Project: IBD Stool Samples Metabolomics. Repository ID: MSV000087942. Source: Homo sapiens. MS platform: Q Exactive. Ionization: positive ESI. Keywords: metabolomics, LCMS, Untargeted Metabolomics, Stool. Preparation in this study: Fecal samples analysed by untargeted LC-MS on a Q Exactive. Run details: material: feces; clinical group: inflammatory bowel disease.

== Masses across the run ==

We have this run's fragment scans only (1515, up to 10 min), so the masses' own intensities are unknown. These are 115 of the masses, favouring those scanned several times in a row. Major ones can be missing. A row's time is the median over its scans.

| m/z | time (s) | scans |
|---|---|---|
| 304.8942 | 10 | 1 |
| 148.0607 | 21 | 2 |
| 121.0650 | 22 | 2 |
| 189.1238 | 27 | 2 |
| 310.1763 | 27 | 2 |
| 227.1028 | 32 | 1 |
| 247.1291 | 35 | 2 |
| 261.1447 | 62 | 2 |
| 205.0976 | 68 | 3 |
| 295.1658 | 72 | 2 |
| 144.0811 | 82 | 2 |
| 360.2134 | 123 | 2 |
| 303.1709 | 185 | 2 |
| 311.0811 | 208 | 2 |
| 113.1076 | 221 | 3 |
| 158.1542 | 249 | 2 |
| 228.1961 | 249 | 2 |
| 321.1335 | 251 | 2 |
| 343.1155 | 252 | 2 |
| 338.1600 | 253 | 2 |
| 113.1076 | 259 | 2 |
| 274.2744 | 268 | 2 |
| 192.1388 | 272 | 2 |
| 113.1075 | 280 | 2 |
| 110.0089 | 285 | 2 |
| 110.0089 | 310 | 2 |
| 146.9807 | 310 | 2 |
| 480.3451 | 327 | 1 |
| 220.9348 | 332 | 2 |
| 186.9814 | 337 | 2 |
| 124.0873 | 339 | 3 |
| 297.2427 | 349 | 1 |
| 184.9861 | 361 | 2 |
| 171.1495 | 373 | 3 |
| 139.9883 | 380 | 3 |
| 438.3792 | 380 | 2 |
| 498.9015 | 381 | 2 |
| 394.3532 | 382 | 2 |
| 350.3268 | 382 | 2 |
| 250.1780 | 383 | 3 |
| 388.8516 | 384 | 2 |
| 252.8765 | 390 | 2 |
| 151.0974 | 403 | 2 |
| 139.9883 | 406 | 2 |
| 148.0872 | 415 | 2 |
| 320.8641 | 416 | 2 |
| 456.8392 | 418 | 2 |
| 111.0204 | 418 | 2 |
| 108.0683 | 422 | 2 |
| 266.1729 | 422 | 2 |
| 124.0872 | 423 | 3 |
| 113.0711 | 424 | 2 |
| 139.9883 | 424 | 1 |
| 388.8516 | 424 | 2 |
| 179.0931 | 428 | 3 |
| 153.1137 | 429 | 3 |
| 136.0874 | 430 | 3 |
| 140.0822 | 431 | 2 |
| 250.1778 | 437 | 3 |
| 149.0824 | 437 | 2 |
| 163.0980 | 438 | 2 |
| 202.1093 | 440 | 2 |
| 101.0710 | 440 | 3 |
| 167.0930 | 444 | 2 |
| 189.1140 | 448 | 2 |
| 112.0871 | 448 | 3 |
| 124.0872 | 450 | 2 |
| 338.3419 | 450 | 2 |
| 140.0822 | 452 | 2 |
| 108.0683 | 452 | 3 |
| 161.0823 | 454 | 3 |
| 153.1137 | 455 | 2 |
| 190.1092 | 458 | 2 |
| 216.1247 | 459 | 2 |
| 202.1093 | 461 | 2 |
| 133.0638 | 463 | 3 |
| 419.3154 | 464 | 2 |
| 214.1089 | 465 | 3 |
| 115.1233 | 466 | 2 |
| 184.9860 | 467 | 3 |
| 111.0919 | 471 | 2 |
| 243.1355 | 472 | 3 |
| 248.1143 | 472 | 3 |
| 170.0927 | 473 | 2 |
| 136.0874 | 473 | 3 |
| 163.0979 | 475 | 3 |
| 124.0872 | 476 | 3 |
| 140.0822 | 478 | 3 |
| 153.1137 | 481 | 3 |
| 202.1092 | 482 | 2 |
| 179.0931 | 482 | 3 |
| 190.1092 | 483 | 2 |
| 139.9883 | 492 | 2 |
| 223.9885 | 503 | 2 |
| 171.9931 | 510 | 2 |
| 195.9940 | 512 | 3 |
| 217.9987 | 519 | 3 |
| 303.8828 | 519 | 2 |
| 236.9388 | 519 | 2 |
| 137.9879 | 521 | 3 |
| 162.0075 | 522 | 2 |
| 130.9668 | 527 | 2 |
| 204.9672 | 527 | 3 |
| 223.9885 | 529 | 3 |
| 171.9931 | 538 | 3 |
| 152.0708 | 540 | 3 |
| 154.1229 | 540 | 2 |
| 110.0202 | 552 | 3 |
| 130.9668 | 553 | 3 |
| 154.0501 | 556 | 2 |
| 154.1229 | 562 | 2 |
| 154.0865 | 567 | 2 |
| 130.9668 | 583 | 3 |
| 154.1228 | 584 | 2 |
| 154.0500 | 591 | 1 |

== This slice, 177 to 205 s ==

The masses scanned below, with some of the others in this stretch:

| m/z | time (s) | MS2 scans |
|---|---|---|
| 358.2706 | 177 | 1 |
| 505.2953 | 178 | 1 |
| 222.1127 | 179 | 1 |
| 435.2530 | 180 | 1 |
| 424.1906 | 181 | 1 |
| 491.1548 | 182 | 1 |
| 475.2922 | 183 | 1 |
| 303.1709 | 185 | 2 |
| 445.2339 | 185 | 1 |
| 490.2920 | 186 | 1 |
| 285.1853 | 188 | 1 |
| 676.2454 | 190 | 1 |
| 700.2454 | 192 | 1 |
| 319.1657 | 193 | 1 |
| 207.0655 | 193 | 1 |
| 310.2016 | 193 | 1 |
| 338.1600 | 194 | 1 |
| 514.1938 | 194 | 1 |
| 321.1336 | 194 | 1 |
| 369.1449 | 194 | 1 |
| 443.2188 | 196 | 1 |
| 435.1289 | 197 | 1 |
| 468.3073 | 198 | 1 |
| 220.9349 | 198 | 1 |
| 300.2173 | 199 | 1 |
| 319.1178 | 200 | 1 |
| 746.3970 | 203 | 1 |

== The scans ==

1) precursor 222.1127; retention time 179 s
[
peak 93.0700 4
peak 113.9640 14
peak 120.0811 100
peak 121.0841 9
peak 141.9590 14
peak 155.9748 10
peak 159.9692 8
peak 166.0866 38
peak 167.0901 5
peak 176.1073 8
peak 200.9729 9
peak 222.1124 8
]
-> Tentatively 3-phenyl-2-(propanoylamino)propanoic acid, CCC(=O)NC(Cc1ccccc1)C(=O)O (C12H15NO3, [M+H]+). Confidence 0.67.
Peaks: 222.1124 = C12H16NO3+ (precursor) | 176.1073 = C11H14NO+ (loss of CH2O2) | 166.0866 = C9H12NO2+ (loss of C3H4O) | 120.0811 = C8H10N+ | 93.0700 = C7H9+
Chance of each structure for C12H15NO3 [M+H]+: 3-phenyl-2-(propanoylamino)propanoic acid, CCC(=O)NC(Cc1ccccc1)C(=O)O, p=67% | other, p=33%

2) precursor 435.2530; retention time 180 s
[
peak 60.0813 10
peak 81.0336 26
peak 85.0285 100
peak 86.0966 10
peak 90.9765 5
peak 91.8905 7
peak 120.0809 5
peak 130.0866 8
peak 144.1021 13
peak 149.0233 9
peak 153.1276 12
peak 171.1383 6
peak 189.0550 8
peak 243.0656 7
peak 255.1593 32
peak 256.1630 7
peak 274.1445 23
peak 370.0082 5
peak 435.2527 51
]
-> By mass alone: 171.1383 C10H19O2+, 153.1276 C10H17O+, 144.1021 C7H14NO2+, 130.0866 C6H12NO2+, 120.0809 C8H10N+, 86.0966 C5H12N+, 85.0285 C4H5O2+, 81.0336 C5H5O+, 60.0813 C3H10N+. Possible markers: 85.0285 (the acylcarnitine marker).

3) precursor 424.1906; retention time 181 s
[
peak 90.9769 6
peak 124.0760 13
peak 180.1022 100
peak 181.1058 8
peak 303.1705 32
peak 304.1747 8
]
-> Best ion formula, uncertain: C20H30N3O5S+. This ion alone may not settle the call. Confidence 0.58.
Peaks: 303.1705 = C17H23N2O3+ | 180.1022 = C10H14NO2+ | 124.0760 = C7H10NO+

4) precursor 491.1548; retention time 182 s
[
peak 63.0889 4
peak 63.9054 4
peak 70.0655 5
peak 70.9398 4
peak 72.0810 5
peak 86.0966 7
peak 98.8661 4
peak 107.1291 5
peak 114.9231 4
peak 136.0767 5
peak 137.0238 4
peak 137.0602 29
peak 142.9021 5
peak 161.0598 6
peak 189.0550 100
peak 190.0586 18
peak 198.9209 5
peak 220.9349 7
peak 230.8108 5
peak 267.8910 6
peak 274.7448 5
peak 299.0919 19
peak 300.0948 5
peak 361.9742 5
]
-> By mass alone: 137.0602 C8H9O2+, 86.0966 C5H12N+, 70.0655 C4H8N+.

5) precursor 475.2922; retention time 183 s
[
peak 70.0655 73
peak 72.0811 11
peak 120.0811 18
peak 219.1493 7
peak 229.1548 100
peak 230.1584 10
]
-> Composition C25H39N4O5+; not identified further. Confidence 1.00.
Peaks: 229.1548 = C11H21N2O3+ | 219.1493 = C13H19N2O+ | 120.0811 = C8H10N+ | 72.0811 = C4H10N+ | 70.0655 = C4H8N+

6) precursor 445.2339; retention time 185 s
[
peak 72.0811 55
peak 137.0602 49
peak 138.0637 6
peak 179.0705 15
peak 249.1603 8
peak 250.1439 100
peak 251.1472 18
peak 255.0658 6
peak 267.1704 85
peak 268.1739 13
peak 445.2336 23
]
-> Tentatively JBIR-94, COc1cc(CCC(=O)NCCCCNC(=O)CCc2ccc(O)c(OC)c2)ccc1O (C24H32N2O6, [M+H]+). Confidence 0.70.
Peaks: 445.2336 = C24H33N2O6+ (precursor) | 267.1704 = C14H23N2O3+ | 255.0658 = C15H11O4+ | 250.1439 = C14H20NO3+ | 249.1603 = C14H21N2O2+ | 179.0705 = C10H11O3+ | 137.0602 = C8H9O2+ | 72.0811 = C4H10N+
Chance of each structure for C24H32N2O6 [M+H]+: JBIR-94, COc1cc(CCC(=O)NCCCCNC(=O)CCc2ccc(O)c(OC)c2)ccc1O, p=70% | other, p=30%

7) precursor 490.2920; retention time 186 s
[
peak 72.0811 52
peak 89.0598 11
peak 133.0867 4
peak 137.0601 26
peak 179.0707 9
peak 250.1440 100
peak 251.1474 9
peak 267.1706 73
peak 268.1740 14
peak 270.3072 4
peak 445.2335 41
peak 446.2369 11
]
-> Best ion formula, uncertain: C26H40N3O6+. Confidence 0.55.
Peaks: 445.2335 = C24H33N2O6+ (loss of C2H7N) | 267.1706 = C14H23N2O3+ | 250.1440 = C14H20NO3+ | 179.0707 = C10H11O3+ | 137.0601 = C8H9O2+ | 72.0811 = C4H10N+

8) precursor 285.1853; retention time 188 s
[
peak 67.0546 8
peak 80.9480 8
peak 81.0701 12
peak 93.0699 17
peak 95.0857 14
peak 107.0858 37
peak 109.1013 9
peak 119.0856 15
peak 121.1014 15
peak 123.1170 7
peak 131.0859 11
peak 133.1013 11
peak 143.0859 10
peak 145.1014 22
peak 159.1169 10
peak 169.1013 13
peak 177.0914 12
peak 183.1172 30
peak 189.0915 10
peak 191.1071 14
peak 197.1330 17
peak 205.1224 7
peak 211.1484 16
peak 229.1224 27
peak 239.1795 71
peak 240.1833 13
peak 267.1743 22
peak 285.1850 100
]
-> Composition C19H25O2+; not identified further. Confidence 1.00.
Peaks: 285.1850 = C19H25O2+ (precursor) | 267.1743 = C19H23O+ (loss of H2O) | 239.1795 = C18H23+ (loss of CH2O2) | 229.1224 = C15H17O2+ (loss of C4H8) | 211.1484 = C16H19+ (loss of C3H6O2) | 205.1224 = C13H17O2+ (loss of C6H8) | 197.1330 = C15H17+ (loss of C4H8O2) | 191.1071 = C12H15O2+ (loss of C7H10) | 189.0915 = C12H13O2+ (loss of C7H12) | 183.1172 = C14H15+ | 177.0914 = C11H13O2+ | 169.1013 = C13H13+ | 159.1169 = C12H15+ | 145.1014 = C11H13+ | 143.0859 = C11H11+ | 133.1013 = C10H13+ | 131.0859 = C10H11+ | 123.1170 = C9H15+ | 121.1014 = C9H13+ | 119.0856 = C9H11+ | 109.1013 = C8H13+ | 107.0858 = C8H11+ | 95.0857 = C7H11+ | 93.0699 = C7H9+ | 81.0701 = C6H9+ | 67.0546 = C5H7+

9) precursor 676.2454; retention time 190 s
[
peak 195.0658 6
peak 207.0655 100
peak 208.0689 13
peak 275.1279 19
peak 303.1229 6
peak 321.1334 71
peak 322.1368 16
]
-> C29H42NO17+; most likely C29H38O17 as [M+NH4]+. No structure assigned. Confidence 0.99.
Peaks: 321.1334 = C17H21O6+ | 303.1229 = C17H19O5+ | 275.1279 = C16H19O4+ | 207.0655 = C11H11O4+ | 195.0658 = C10H11O4+

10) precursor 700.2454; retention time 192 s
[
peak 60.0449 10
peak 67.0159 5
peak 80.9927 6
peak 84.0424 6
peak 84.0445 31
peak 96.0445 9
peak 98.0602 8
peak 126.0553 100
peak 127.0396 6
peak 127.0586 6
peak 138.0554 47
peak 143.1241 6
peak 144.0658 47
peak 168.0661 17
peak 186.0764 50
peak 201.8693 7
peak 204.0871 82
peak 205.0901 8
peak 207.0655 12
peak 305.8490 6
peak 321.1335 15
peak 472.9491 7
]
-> Composition C31H42NO17+; not identified further. Confidence 0.94.
Peaks: 321.1335 = C17H21O6+ | 207.0655 = C11H11O4+ | 204.0871 = C8H14NO5+ | 186.0764 = C8H12NO4+ | 168.0661 = C8H10NO3+ | 144.0658 = C6H10NO3+ | 138.0554 = C7H8NO2+ | 127.0396 = C6H7O3+ | 126.0553 = C6H8NO2+ | 98.0602 = C5H8NO+ | 96.0445 = C5H6NO+ | 84.0445 = C4H6NO+ | 60.0449 = C2H6NO+

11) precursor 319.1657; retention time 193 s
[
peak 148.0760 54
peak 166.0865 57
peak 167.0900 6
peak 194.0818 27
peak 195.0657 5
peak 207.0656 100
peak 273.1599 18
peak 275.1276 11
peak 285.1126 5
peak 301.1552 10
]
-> C17H23N2O4+; most likely C17H22N2O4 as [M+H]+. No structure assigned. Confidence 0.82.
Peaks: 301.1552 = C17H21N2O3+ (loss of H2O) | 275.1276 = C16H19O4+ (loss of CH4N2) | 273.1599 = C16H21N2O2+ (loss of CH2O2) | 207.0656 = C11H11O4+ | 195.0657 = C10H11O4+ | 194.0818 = C10H12NO3+ | 166.0865 = C9H12NO2+ | 148.0760 = C9H10NO+
Chance of each structure for C17H22N2O4 [M+H]+: CCc1c(Cc2[nH]c(C(=O)O)c(C)c2CC)[nH]c(C(=O)O)c1C, p=25% | CCc1c(Cc2[nH]c(C(=O)O)c(CC)c2C)[nH]c(C(=O)O)c1C, p=5% | other, p=70%

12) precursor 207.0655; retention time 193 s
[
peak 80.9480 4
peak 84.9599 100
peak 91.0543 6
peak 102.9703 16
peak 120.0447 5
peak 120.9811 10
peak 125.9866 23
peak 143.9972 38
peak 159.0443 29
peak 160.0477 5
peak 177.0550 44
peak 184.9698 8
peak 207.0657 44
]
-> Reads as calcium adduct ion (CaC5H15N2O4+). Confidence 0.91.

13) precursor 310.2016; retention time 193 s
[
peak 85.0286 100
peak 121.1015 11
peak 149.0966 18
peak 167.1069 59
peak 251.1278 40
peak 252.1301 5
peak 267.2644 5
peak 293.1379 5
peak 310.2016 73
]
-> Composition C17H28NO4+; not identified further. Confidence 1.00.
Peaks: 310.2016 = C17H28NO4+ (precursor) | 251.1278 = C14H19O4+ (loss of C3H9N) | 167.1069 = C10H15O2+ | 149.0966 = C10H13O+ | 121.1015 = C9H13+ | 85.0286 = C4H5O2+

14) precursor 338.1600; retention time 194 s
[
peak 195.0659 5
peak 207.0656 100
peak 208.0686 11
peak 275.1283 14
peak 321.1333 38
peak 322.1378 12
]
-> mycophenolic acid, C17H20O6, [M+NH4]+, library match (level 2). SMILES CC(=CCc1c(O)c2c(c(C)c1OC)COC2=O)CCC(=O)O.
Peaks: 321.1333 = C17H21O6+ (loss of NH3) | 275.1283 = C16H19O4+ (piece *CCC(C)=CCc1c(O)c2c(c(C)c1OC)COC2=O) | 207.0656 = C11H11O4+ (piece *Cc1c(O)c2c(c(C)c1OC)COC2=O) | 195.0659 = C10H11O4+ (piece *c1c(O)c2c(c(C)c1OC)COC2=O)

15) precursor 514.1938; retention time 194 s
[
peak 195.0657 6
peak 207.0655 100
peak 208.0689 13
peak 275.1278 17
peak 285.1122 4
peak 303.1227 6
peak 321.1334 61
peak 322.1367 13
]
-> Likely mycophenolic acid acyl glucuronide, COc1c(C)c2c(c(O)c1CC=C(C)CCC(=O)OC1OC(C(=O)O)C(O)C(O)C1O)C(=O)OC2 or a close isomer (C23H28O12, [M+NH4]+). Confidence 0.70.
Peaks: 321.1334 = C17H21O6+ | 303.1227 = C17H19O5+ | 285.1122 = C17H17O4+ | 275.1278 = C16H19O4+ | 207.0655 = C11H11O4+ | 195.0657 = C10H11O4+

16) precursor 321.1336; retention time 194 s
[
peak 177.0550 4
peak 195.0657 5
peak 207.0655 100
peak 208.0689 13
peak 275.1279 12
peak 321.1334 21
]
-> Appears at about the same time as scan 14, and together they fit one molecule, C17H20O6, as [M+NH4]+ there and [M+H]+ here. C17H20O6, seen as [M+H]+. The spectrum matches mycophenolic acid, COc1c(C)c2c(c(O)c1CC=C(C)CCC(=O)O)C(=O)OC2 (MSI level 2).
Peaks: 321.1334 = C17H21O6+ (precursor) | 275.1279 = C16H19O4+ (loss of CH2O2) | 207.0655 = C11H11O4+ (piece *Cc1c(O)c2c(c(C)c1OC)COC2=O) | 195.0657 = C10H11O4+ (piece *c1c(O)c2c(c(C)c1OC)COC2=O) | 177.0550 = C10H9O3+

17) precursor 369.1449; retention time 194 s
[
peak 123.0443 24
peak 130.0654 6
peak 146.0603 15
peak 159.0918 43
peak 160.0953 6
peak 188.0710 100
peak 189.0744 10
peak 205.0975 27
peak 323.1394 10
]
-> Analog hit: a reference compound | O=C(CCc1ccccc1)NC(Cc1c[nH]c2ccccc12)C(=O)O | [M+H]+ | delta +31.9898 | +O2. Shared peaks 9, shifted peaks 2. Ion C20H21N2O5+, neutral C20H20N2O5. Suggests two more oxygens. The link is tentative.
Peaks: 323.1394 = C19H19N2O3+ (loss of CH2O2) | 205.0975 = C11H13N2O2+ | 188.0710 = C11H10NO2+ | 159.0918 = C10H11N2+ | 146.0603 = C9H8NO+ | 130.0654 = C9H8N+ | 123.0443 = C7H7O2+

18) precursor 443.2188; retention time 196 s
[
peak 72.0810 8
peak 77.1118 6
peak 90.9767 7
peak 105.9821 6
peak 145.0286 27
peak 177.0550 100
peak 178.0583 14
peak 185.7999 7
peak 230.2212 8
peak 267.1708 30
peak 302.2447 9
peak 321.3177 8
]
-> Composition C24H31N2O6+; not identified further. Confidence 0.98.
Peaks: 267.1708 = C14H23N2O3+ | 177.0550 = C10H9O3+ | 145.0286 = C9H5O2+ | 72.0810 = C4H10N+

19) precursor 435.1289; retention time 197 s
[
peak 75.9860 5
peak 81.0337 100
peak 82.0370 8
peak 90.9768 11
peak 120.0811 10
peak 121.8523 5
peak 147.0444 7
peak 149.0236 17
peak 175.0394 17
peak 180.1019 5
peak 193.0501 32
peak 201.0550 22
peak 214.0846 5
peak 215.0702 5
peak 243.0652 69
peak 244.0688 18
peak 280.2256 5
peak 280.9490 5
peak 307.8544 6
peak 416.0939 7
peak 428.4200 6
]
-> Composition C21H23O10+; not identified further. Confidence 0.93.
Peaks: 243.0652 = C14H11O4+ | 215.0702 = C13H11O3+ | 201.0550 = C12H9O3+ | 193.0501 = C10H9O4+ | 175.0394 = C10H7O3+ | 149.0236 = C8H5O3+ | 147.0444 = C9H7O2+ | 81.0337 = C5H5O+

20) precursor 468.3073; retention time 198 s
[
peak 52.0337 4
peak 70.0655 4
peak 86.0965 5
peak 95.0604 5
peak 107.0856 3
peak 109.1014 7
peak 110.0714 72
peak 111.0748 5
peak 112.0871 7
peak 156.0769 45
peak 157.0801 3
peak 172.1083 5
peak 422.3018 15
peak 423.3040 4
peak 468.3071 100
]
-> C24H42N3O6+; most likely C24H41N3O6 as [M+H]+. No structure assigned. Confidence 0.92.
Peaks: 468.3071 = C24H42N3O6+ (precursor) | 422.3018 = C23H40N3O4+ (loss of CH2O2) | 172.1083 = C7H14N3O2+ | 156.0769 = C6H10N3O2+ | 112.0871 = C5H10N3+ | 110.0714 = C5H8N3+ | 109.1014 = C8H13+ | 107.0856 = C8H11+ | 95.0604 = C5H7N2+ | 86.0965 = C5H12N+ | 70.0655 = C4H8N+

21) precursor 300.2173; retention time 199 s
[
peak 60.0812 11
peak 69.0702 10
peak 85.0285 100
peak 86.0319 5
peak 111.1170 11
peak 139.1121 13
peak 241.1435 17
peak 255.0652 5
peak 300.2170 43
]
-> Lipid: CAR 9:1 (C16H29NO4, [M+H]+).
Peaks: 300.2170 = C16H30NO4+ (precursor) | 241.1435 = C13H21O4+ (loss of C3H9N) | 139.1121 = C9H15O+ | 111.1170 = C8H15+ | 85.0285 = C4H5O2+ | 69.0702 = C5H9+ | 60.0812 = C3H10N+

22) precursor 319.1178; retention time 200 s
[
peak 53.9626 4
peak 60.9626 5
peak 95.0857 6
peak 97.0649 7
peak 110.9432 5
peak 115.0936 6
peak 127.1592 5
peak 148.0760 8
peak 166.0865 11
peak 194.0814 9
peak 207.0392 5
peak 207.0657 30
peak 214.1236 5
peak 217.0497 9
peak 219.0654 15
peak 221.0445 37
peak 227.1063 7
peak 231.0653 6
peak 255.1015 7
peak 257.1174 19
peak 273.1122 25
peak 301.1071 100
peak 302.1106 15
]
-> Composition C17H19O6+; not identified further. Confidence 0.98.
Peaks: 301.1071 = C17H17O5+ (loss of H2O) | 273.1122 = C16H17O4+ (loss of CH2O2) | 257.1174 = C16H17O3+ (loss of CH2O3) | 255.1015 = C16H15O3+ (loss of CH2O2 + H2O) | 231.0653 = C13H11O4+ (loss of C4H8O2) | 227.1063 = C15H15O2+ (loss of C2H4O4) | 221.0445 = C11H9O5+ (loss of C6H10O) | 219.0654 = C12H11O4+ | 217.0497 = C12H9O4+ | 207.0657 = C11H11O4+ | 97.0649 = C6H9O+ | 95.0857 = C7H11+

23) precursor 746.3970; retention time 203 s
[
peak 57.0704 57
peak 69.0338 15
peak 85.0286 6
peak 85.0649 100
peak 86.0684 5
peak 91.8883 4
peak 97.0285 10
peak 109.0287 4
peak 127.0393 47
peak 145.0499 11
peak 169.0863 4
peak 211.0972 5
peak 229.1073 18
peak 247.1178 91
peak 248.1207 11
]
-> C36H60NO15+; most likely C36H56O15 as [M+NH4]+. No structure assigned. Confidence 0.99. Likely class: Prenol lipids.
Peaks: 247.1178 = C11H19O6+ | 229.1073 = C11H17O5+ | 211.0972 = C11H15O4+ | 169.0863 = C9H13O3+ | 145.0499 = C6H9O4+ | 127.0393 = C6H7O3+ | 109.0287 = C6H5O2+ | 97.0285 = C5H5O2+ | 85.0649 = C5H9O+ | 85.0286 = C4H5O2+ | 69.0338 = C4H5O+ | 57.0704 = C4H9+
Chance of each structure for C36H56O15 [M+NH4]+: C=C1C2CCC3C4(C)CC(OC5OC(CO)C(O)C(OC6OC(CO)C(O)C(O)C6O)C5OC(=O)CC(C)C)CC(C(=O)O)C4CCC3(C2)C1O, p=17% | C=C1C2CCC3C4(C)CC(OC5OC(CO)C(OC6OC(CO)C(O)C(O)C6O)C(O)C5OC(=O)CC(C)C)CC(C(=O)O)C4CCC3(C2)C1O, p=10% | other, p=73%

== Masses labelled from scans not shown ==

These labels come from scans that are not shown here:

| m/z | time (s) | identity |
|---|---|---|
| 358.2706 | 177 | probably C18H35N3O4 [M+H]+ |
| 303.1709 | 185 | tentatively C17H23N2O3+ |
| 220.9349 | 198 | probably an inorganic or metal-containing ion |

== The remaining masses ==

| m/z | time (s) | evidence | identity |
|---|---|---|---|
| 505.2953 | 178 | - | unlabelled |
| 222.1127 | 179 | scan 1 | tentatively 3-phenyl-2-(propanoylamino)propanoic acid, C12H15NO3 [M+H]+ |
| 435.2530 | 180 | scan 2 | unlabelled |
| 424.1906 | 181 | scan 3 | tentatively C20H30N3O5S+ |
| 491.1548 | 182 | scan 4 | unlabelled |
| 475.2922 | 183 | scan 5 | C25H39N4O5+ |
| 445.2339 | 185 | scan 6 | tentatively JBIR-94, C24H32N2O6 [M+H]+ |
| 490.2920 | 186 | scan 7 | tentatively C26H40N3O6+ |
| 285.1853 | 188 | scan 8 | C19H25O2+ |
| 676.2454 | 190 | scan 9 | probably C29H38O17 [M+NH4]+ |
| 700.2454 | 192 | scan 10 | C31H42NO17+ |
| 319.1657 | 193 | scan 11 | probably C17H22N2O4 [M+H]+ |
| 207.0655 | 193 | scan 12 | probably a calcium adduct ion |
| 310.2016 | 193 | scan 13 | C17H28NO4+ |
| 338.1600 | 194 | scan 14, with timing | probably [M+NH4]+ of the molecule that gives 321.1336 (putatively mycophenolic acid) |
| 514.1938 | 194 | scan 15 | likely mycophenolic acid acyl glucuronide or an isomer, C23H28O12 [M+NH4]+ |
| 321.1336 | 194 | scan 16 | putatively mycophenolic acid, C17H20O6 [M+H]+ |
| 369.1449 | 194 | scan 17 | probably C20H20N2O5 [M+H]+ |
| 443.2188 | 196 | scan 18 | C24H31N2O6+ |
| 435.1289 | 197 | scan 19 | C21H23O10+ |
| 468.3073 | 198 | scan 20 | probably C24H41N3O6 [M+H]+ |
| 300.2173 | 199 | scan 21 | CAR 9:1, C16H29NO4 [M+H]+ |
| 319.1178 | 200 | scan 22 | C17H19O6+ |
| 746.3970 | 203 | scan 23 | probably C36H56O15 [M+NH4]+ |

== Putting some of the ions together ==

- At 194 s, 2 masses probably come from one molecule, putatively mycophenolic acid (C17H20O6): 321.1336 [M+H]+ and 338.1600 [M+NH4]+.